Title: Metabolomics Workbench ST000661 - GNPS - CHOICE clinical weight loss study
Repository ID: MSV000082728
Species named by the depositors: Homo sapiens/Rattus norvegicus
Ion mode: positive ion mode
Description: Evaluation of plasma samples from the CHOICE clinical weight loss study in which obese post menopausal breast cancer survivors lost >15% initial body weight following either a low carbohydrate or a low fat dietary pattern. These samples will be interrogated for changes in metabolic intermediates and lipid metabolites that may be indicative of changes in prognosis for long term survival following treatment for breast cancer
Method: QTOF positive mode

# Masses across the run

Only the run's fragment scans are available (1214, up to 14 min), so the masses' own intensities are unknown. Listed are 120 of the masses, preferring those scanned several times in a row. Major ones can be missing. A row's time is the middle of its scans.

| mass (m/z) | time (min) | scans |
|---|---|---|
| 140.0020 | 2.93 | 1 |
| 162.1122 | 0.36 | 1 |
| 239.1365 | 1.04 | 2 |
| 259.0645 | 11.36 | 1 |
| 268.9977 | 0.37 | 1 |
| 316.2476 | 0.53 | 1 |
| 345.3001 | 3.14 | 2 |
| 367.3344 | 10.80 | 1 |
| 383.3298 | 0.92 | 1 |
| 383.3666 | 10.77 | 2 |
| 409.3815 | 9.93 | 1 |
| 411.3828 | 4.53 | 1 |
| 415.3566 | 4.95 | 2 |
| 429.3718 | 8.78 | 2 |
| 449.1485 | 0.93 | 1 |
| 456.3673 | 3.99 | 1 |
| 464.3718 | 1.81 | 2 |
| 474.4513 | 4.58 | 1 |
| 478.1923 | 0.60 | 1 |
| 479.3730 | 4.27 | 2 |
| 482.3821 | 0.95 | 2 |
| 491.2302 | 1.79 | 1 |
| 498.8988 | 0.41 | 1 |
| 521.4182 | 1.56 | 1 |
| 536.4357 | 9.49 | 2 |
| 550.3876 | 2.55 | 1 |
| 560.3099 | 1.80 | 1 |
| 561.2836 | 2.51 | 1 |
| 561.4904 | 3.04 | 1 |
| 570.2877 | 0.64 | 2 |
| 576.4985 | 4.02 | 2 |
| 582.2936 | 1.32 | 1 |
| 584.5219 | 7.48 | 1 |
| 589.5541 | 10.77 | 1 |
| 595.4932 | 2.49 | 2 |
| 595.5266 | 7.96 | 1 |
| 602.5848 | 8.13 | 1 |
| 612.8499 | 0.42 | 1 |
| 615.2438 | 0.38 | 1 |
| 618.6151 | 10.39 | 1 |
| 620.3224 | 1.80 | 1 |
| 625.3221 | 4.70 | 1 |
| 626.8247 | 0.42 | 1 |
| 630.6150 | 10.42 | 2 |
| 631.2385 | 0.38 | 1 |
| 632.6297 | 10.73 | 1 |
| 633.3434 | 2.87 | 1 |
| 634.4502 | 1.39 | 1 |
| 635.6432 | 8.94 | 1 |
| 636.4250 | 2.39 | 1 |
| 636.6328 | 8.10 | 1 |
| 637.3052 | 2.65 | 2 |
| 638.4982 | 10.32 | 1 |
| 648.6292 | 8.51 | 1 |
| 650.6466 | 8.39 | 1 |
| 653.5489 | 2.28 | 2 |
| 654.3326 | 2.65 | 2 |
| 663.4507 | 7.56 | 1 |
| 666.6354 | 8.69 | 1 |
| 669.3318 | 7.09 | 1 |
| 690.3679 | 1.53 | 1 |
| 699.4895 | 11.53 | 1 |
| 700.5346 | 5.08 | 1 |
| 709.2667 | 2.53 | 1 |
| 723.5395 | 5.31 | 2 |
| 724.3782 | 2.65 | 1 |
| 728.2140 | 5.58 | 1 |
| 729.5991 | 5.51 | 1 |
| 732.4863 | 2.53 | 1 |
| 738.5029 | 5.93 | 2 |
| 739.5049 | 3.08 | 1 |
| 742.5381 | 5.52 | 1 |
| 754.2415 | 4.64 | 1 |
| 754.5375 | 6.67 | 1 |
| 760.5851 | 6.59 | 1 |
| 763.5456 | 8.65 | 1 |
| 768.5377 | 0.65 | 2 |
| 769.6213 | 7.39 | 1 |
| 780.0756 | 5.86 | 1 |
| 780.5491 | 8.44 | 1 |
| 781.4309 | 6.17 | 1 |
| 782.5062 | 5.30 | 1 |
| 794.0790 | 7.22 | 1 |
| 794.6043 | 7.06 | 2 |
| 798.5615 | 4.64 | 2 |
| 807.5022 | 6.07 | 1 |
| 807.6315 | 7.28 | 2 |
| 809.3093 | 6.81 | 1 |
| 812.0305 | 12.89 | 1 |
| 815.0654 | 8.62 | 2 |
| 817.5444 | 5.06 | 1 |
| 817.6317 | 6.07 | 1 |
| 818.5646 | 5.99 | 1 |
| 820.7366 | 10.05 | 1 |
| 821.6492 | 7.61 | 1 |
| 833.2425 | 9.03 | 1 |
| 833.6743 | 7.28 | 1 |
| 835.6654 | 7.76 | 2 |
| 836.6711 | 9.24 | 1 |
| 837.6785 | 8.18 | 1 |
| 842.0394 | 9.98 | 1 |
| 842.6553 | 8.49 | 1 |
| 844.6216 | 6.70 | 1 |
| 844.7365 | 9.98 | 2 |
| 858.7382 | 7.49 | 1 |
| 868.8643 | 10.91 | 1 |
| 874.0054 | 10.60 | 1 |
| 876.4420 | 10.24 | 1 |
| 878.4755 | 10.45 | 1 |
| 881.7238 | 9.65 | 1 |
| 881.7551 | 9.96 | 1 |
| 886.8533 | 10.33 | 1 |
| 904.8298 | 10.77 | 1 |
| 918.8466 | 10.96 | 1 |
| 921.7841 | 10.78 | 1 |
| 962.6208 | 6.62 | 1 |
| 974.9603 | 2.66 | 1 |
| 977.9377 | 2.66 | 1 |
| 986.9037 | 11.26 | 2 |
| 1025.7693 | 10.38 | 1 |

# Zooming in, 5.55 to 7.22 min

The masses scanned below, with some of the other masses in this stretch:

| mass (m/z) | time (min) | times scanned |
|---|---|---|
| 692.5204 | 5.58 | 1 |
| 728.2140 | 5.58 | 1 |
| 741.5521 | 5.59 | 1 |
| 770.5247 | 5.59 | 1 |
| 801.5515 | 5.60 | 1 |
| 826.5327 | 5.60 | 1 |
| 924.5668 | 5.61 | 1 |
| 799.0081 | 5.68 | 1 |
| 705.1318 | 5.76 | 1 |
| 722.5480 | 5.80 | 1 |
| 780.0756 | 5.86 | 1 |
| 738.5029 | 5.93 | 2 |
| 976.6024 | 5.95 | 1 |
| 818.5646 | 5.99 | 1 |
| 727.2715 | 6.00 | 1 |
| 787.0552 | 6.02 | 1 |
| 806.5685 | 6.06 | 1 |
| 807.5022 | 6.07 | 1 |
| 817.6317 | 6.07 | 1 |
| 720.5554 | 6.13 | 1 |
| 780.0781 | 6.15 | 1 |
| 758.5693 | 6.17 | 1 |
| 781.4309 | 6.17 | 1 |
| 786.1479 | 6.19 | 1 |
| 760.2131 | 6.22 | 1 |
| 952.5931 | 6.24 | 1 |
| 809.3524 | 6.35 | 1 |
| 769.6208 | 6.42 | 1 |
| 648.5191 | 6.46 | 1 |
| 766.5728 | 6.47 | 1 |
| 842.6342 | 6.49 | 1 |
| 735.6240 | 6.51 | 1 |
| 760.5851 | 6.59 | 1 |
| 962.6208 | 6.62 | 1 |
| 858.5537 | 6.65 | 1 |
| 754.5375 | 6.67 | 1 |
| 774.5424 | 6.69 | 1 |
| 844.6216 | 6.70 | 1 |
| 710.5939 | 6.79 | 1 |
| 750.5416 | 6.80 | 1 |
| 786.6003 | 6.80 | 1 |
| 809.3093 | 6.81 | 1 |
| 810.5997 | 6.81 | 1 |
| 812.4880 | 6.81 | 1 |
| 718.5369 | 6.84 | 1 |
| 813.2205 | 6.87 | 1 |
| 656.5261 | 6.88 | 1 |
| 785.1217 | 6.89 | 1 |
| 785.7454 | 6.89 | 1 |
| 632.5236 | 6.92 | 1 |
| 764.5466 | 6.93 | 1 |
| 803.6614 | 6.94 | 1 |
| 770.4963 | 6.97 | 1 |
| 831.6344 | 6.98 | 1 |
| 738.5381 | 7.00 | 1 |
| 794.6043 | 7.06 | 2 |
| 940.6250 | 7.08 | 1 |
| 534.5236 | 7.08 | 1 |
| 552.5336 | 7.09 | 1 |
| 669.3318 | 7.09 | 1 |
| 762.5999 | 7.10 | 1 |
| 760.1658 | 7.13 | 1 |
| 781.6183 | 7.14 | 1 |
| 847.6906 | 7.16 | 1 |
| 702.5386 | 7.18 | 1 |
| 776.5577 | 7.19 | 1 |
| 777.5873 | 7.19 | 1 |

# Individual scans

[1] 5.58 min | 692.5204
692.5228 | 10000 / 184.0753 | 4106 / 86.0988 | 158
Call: Likely formula C37H74NO8P ([M+H]+, ion C37H75NO8P+). Class: Glycerophospholipids.
Peaks: 184.0753: C12H10NO+ | 692.5228: C37H75NO8P+ (precursor)

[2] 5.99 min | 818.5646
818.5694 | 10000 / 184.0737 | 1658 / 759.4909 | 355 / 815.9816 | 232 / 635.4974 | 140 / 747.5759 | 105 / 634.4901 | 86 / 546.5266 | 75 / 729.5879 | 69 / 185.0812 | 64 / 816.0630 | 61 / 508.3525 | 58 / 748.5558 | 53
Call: Best ion formula, uncertain: C45H82NNaO8P+.
Peaks: 759.4909: C42H73NaO8P+ (loss of C3H9N) | 818.5694: C45H82NNaO8P+ (precursor)

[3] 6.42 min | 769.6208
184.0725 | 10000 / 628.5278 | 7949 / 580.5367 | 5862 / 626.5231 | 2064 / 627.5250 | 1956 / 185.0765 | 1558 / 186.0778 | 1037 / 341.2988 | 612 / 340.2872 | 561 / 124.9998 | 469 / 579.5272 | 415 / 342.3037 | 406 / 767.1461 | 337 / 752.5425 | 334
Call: Formula only (level 4): ion C44H86N2O6P+; adduct uncertain.
Peaks: 124.9998: C2H6O4P+ | 184.0725: C5H15NO4P+ | 340.2872: C20H38NO3+

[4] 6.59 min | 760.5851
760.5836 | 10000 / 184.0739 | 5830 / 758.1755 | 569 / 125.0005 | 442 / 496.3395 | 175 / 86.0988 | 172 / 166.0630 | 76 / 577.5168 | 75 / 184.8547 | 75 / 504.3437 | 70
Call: phosphatidylcholine; PC 34:1; C42H82NO8P; [M+H]+. Sum composition; the individual chains are not resolved.
Peaks: 125.0005: C2H6O4P+ | 184.0739: C5H15NO4P+ | 760.5836: C42H83NO8P+ (precursor)

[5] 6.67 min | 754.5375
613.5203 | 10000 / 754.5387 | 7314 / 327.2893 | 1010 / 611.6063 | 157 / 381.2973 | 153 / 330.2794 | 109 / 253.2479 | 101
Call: Level 3: PE 37:4 | C42H76NO8P | [M+H]+. Sum composition; the individual chains are not resolved.
Peaks: 327.2893: C20H39O3+ | 613.5203: C40H69O4+ (loss of C2H8NO4P) | 754.5387: C42H77NO8P+ (precursor)

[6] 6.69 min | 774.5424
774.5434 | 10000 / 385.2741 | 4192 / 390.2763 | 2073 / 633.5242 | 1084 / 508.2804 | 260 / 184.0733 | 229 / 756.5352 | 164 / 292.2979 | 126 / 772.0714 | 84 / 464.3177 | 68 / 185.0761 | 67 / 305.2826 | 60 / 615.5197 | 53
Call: Composition C45H77NO7P+; not identified further. Class: Glycerophospholipids.
Peaks: 184.0733: C5H15NO4P+ | 390.2763: C20H41NO4P+ | 508.2804: C27H43NO6P+ | 774.5434: C45H77NO7P+ (precursor)

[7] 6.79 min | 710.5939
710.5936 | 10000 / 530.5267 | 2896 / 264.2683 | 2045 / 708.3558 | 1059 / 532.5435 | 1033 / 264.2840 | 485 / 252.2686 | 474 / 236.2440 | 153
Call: Best ion formula, uncertain: C42H80NO7+.
Peaks: 252.2686: C17H34N+ | 264.2683: C18H34N+ | 530.5267: C36H68NO+ (loss of C6H12O6) | 532.5435: C36H70NO+ (loss of C6H10O6) | 710.5936: C42H80NO7+ (precursor)

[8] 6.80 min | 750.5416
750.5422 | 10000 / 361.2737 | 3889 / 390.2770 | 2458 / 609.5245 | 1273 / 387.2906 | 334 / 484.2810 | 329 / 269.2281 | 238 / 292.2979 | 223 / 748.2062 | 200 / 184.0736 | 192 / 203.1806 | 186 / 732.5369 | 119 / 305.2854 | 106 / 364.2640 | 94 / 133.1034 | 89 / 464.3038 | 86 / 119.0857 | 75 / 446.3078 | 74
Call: Likely formula C43H76NO7P ([M+H]+, ion C43H77NO7P+). Class: Glycerophospholipids.
Peaks: 184.0736: C5H15NO4P+ | 203.1806: C15H23+ | 269.2281: C20H29+ | 361.2737: C23H37O3+ | 387.2906: C25H39O3+ | 484.2810: C25H43NO6P+ | 609.5245: C41H69O3+ (loss of C2H8NO4P) | 750.5422: C43H77NO7P+ (precursor)

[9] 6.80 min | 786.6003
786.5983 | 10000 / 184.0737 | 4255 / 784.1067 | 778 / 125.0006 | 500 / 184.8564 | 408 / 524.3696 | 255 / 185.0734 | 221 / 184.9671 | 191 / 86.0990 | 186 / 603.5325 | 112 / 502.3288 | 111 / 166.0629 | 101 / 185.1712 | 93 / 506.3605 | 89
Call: PC 36:2, C44H84NO8P, [M+H]+; phosphatidylcholine by its class-specific fragments. Only the total of carbons and double bonds is known.
Peaks: 125.0006: C2H6O4P+ | 184.0737: C5H15NO4P+ | 524.3696: C26H55NO7P+ | 786.5983: C44H85NO8P+ (precursor)

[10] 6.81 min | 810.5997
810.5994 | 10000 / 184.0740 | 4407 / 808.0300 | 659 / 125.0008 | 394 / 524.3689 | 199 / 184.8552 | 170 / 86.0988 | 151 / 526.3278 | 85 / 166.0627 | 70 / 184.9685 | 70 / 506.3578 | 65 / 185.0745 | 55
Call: Fragments are those of a phosphatidylcholine. Mass fits PC 38:4, C46H84NO8P, as [M+H]+.
Peaks: 125.0008: C2H6O4P+ | 184.0740: C5H15NO4P+ | 524.3689: C26H55NO7P+ | 810.5994: C46H85NO8P+ (precursor)

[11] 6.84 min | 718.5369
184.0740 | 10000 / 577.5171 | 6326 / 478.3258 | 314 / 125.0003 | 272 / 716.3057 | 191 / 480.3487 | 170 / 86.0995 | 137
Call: Composition C39H77NO8P+; not identified further. Class: Glycerophospholipids.
Peaks: 184.0740: C5H15NO4P+ | 577.5171: C37H69O4+ (loss of C2H8NO4P)

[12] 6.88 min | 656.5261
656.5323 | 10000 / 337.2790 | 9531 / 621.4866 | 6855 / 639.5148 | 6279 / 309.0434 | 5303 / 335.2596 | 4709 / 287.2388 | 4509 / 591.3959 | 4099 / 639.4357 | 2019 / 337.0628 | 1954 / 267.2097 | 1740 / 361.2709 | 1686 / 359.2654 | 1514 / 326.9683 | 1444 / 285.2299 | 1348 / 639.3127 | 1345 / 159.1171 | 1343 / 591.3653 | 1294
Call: Precursor ion composition C41H70NO5+; no structure assigned.
Peaks: 159.1171: C12H15+ | 267.2097: C20H27+ | 287.2388: C20H31O+ | 335.2596: C21H35O3+ | 337.2790: C24H35N+• | 621.4866: C41H65O4+ (loss of H2O + NH3) | 656.5323: C41H70NO5+ (precursor)

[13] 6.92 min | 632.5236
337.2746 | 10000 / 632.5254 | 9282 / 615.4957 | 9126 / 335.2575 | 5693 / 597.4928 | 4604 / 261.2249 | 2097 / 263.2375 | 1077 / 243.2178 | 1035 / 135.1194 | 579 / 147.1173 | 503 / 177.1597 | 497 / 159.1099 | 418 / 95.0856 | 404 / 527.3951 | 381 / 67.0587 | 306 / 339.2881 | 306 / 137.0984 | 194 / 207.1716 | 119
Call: DG 18:2_18:3, C39H66O5, [M+NH4]+; diacylglycerol by its class-specific fragments. Double-bond positions are not determined.
Peaks: 95.0856: C7H11+ | 147.1173: C11H15+ | 263.2375: C18H31O+ | 335.2575: C21H35O3+ | 337.2746: C21H37O3+ | 597.4928: C39H65O4+ (loss of H2O + NH3) | 615.4957: C39H67O5+ (loss of NH3) | 632.5254: C39H70NO5+ (precursor)

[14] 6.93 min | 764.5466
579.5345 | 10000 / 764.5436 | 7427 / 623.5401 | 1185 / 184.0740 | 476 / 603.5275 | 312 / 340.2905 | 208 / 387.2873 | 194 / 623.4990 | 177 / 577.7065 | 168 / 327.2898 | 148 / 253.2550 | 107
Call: Composition C40H79NO10P+; not identified further. Class: Glycerophospholipids.
Peaks: 184.0740: C5H15NO4P+ | 579.5345: C37H71O4+ (loss of C3H8NO6P) | 623.5401: C35H76O6P+ (loss of C5H3NO4) | 764.5436: C40H79NO10P+ (precursor)

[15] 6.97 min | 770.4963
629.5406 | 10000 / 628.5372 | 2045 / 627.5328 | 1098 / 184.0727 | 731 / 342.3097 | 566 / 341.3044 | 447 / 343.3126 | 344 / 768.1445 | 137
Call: Likely the lipid PS 35:4 (C41H72NO10P, [M+H]+).
Peaks: 184.0727: C5H15NO4P+ | 341.3044: C21H41O3+

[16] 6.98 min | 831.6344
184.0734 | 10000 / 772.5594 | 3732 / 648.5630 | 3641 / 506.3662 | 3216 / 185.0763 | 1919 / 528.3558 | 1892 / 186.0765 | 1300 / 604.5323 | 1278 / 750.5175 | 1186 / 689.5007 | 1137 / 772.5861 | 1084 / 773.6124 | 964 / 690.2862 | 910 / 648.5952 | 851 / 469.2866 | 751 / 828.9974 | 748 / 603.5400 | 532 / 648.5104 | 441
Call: Best ion formula, uncertain: C49H88N2O6P+.
Peaks: 184.0734: C5H15NO4P+ | 469.2866: C24H42N2O5P+ | 506.3662: C29H51N2O3P+• | 648.5104: C39H71NO4P+ (loss of C10H17NO2) | 689.5007: C40H70N2O5P+ (loss of C9H18O) | 772.5861: C46H81N2O5P+•

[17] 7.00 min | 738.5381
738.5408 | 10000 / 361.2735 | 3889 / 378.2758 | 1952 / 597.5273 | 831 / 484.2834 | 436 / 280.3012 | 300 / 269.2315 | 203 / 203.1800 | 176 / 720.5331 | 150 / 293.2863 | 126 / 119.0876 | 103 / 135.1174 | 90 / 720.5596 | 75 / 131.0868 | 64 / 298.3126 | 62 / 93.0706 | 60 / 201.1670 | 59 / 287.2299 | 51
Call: Likely formula C42H76NO7P ([M+H]+, ion C42H77NO7P+). Class: Glycerophospholipids.
Peaks: 203.1800: C15H23+ | 280.3012: C19H38N+ | 361.2735: C23H37O3+ | 378.2758: C19H41NO4P+ | 484.2834: C25H43NO6P+ | 597.5273: C40H69O3+ (loss of C2H8NO4P) | 738.5408: C42H77NO7P+ (precursor)

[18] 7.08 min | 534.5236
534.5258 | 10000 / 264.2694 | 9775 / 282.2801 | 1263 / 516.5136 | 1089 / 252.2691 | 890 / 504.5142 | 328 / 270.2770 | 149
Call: Composition C35H68NO2+; not identified further. Class: Sphingolipids.
Peaks: 252.2691: C17H34N+ | 264.2694: C18H34N+ | 282.2801: C18H36NO+ | 516.5136: C35H66NO+ (loss of H2O) | 534.5258: C35H68NO2+ (precursor)

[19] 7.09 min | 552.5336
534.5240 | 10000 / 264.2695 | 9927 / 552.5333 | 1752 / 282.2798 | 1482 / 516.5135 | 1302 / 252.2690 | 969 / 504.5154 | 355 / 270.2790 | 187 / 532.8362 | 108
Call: [M+H]+ of Cer 18:1;O2/17:0, C35H69NO3 (rule-based lipid annotation). Double-bond positions are not determined.
Peaks: 252.2690: C17H34N+ | 264.2695: C18H34N+ | 282.2798: C18H36NO+ | 516.5135: C35H66NO+ (loss of 2 H2O) | 534.5240: C35H68NO2+ (loss of H2O) | 552.5333: C35H70NO3+ (precursor)

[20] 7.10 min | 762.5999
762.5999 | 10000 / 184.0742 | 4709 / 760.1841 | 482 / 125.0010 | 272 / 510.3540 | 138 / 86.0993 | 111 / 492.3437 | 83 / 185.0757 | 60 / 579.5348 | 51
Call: Fragments are those of a phosphatidylcholine. Mass fits PC 34:0, C42H84NO8P, as [M+H]+.
Peaks: 125.0010: C2H6O4P+ | 184.0742: C5H15NO4P+ | 762.5999: C42H85NO8P+ (precursor)

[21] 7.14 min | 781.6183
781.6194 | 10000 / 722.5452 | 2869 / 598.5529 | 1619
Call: Likely formula C43H87N2O6P ([M+Na]+, ion C43H87N2NaO6P+). Class: Sphingolipids.
Peaks: 722.5452: C40H78NNaO6P+ (loss of C3H9N) | 781.6194: C43H87N2NaO6P+ (precursor)

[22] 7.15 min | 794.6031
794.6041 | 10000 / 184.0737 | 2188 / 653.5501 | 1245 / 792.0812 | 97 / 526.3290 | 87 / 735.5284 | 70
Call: Likely formula C46H84NO7P ([M+H]+, ion C46H85NO7P+). Class: Glycerophospholipids.
Peaks: 184.0737: C5H15NO4P+ | 794.6041: C46H85NO7P+ (precursor)

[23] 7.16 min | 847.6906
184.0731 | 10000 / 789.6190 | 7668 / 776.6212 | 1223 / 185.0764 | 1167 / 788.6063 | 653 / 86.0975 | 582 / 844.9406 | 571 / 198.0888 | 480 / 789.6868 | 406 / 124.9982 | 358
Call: Likely formula C47H92NO8P ([M+NH4]+, ion C47H96N2O8P+). A better scan would help confirm this.
Peaks: 86.0975: C5H12N+ | 184.0731: C5H15NO4P+ | 198.0888: C6H17NO4P+ | 776.6212: C43H87NO8P+ (loss of C4H9N) | 789.6190: C43H86N2O8P+ (loss of C4H10) | 789.6868: C45H94N2O6P+ (loss of C2H2O2)

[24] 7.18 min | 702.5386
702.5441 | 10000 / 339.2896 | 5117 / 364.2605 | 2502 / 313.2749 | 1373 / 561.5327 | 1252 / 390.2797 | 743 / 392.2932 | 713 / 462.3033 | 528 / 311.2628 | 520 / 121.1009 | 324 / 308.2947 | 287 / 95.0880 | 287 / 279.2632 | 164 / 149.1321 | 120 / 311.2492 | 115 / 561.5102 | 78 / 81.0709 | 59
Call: Likely formula C39H76NO7P ([M+H]+, ion C39H77NO7P+). Class: Glycerophospholipids.
Peaks: 121.1009: C9H13+ | 308.2947: C20H38NO+ | 311.2628: C22H33N+• | 313.2749: C19H37O3+ | 339.2896: C21H39O3+ | 364.2605: C18H39NO4P+ | 390.2797: C20H41NO4P+ | 392.2932: C20H43NO4P+ | 702.5441: C39H77NO7P+ (precursor)

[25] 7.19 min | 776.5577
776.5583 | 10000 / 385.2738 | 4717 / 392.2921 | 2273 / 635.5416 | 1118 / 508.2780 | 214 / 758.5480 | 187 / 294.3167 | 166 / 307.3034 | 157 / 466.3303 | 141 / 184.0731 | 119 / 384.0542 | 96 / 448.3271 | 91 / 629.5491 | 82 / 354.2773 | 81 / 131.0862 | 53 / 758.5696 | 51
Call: Tentatively the lipid PE O-40:7 (C45H78NO7P, [M+H]+).
Peaks: 392.2921: C20H43NO4P+ | 635.5416: C43H71O3+ (loss of C2H8NO4P) | 776.5583: C45H79NO7P+ (precursor)

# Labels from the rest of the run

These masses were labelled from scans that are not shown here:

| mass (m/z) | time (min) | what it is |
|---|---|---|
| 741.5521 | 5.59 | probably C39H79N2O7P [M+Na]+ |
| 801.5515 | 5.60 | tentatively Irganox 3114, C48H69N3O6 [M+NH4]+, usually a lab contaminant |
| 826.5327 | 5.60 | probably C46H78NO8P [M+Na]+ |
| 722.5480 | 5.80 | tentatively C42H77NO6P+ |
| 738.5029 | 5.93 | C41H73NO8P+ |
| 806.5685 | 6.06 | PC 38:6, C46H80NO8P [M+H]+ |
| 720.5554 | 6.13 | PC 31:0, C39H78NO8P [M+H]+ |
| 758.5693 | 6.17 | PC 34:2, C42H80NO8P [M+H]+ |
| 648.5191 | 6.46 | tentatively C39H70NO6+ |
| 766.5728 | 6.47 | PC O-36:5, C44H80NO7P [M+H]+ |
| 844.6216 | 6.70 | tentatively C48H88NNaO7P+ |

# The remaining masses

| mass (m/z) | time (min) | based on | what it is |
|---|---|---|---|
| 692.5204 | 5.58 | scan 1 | probably C37H74NO8P [M+H]+ |
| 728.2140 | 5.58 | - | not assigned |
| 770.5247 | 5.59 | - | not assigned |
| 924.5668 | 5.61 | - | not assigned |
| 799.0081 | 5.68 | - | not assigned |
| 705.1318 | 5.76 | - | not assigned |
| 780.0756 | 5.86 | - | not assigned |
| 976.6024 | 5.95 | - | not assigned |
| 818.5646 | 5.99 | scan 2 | tentatively C45H82NNaO8P+ |
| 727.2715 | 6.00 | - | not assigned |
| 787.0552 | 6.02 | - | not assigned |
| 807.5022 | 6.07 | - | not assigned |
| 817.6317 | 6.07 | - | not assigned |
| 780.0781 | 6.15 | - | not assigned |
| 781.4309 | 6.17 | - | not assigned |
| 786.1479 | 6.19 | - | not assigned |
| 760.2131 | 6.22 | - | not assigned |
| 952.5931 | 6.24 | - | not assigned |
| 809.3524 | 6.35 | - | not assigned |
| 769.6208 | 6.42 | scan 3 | C44H86N2O6P+ |
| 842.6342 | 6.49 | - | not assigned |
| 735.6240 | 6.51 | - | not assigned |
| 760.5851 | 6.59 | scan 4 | PC 34:1, C42H82NO8P [M+H]+ |
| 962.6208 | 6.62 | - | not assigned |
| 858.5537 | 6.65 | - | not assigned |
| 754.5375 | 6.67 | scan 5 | PE 37:4, C42H76NO8P [M+H]+ |
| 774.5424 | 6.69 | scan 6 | C45H77NO7P+ |
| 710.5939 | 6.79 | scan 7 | tentatively C42H80NO7+ |
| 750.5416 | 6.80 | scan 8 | probably C43H76NO7P [M+H]+ |
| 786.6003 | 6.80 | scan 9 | PC 36:2, C44H84NO8P [M+H]+ |
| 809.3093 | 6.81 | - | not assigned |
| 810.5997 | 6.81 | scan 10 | PC 38:4, C46H84NO8P [M+H]+ |
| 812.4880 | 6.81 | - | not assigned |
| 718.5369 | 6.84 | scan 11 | C39H77NO8P+ |
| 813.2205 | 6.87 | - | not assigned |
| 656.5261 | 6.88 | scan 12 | C41H70NO5+ |
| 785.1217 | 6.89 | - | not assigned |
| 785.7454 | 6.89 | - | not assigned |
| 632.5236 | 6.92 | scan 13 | DG 18:2_18:3, C39H66O5 [M+NH4]+ |
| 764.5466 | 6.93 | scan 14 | C40H79NO10P+ |
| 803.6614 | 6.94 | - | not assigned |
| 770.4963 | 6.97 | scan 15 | likely PS 35:4, C41H72NO10P [M+H]+ |
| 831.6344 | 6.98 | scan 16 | tentatively C49H88N2O6P+ |
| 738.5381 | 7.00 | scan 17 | probably C42H76NO7P [M+H]+ |
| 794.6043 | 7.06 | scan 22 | probably C46H84NO7P [M+H]+ |
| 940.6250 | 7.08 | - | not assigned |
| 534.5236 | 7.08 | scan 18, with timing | probably [M+H-H2O]+ of the molecule that gives 552.5336 (Cer 18:1;O2/17:0) |
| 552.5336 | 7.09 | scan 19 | Cer 18:1;O2/17:0, C35H69NO3 [M+H]+ |
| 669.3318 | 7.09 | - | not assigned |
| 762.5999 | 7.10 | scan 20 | PC 34:0, C42H84NO8P [M+H]+ |
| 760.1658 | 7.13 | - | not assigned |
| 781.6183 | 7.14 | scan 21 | probably C43H87N2O6P [M+Na]+ |
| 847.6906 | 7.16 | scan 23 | probably C47H92NO8P [M+NH4]+ |
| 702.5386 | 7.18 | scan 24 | probably C39H76NO7P [M+H]+ |
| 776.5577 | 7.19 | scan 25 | tentatively PE O-40:7, C45H78NO7P [M+H]+ |
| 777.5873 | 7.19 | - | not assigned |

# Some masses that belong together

- At 7.09 min, 2 masses probably come from one molecule, Cer 18:1;O2/17:0 (C35H69NO3): 552.5336 [M+H]+ and 534.5236 [M+H-H2O]+.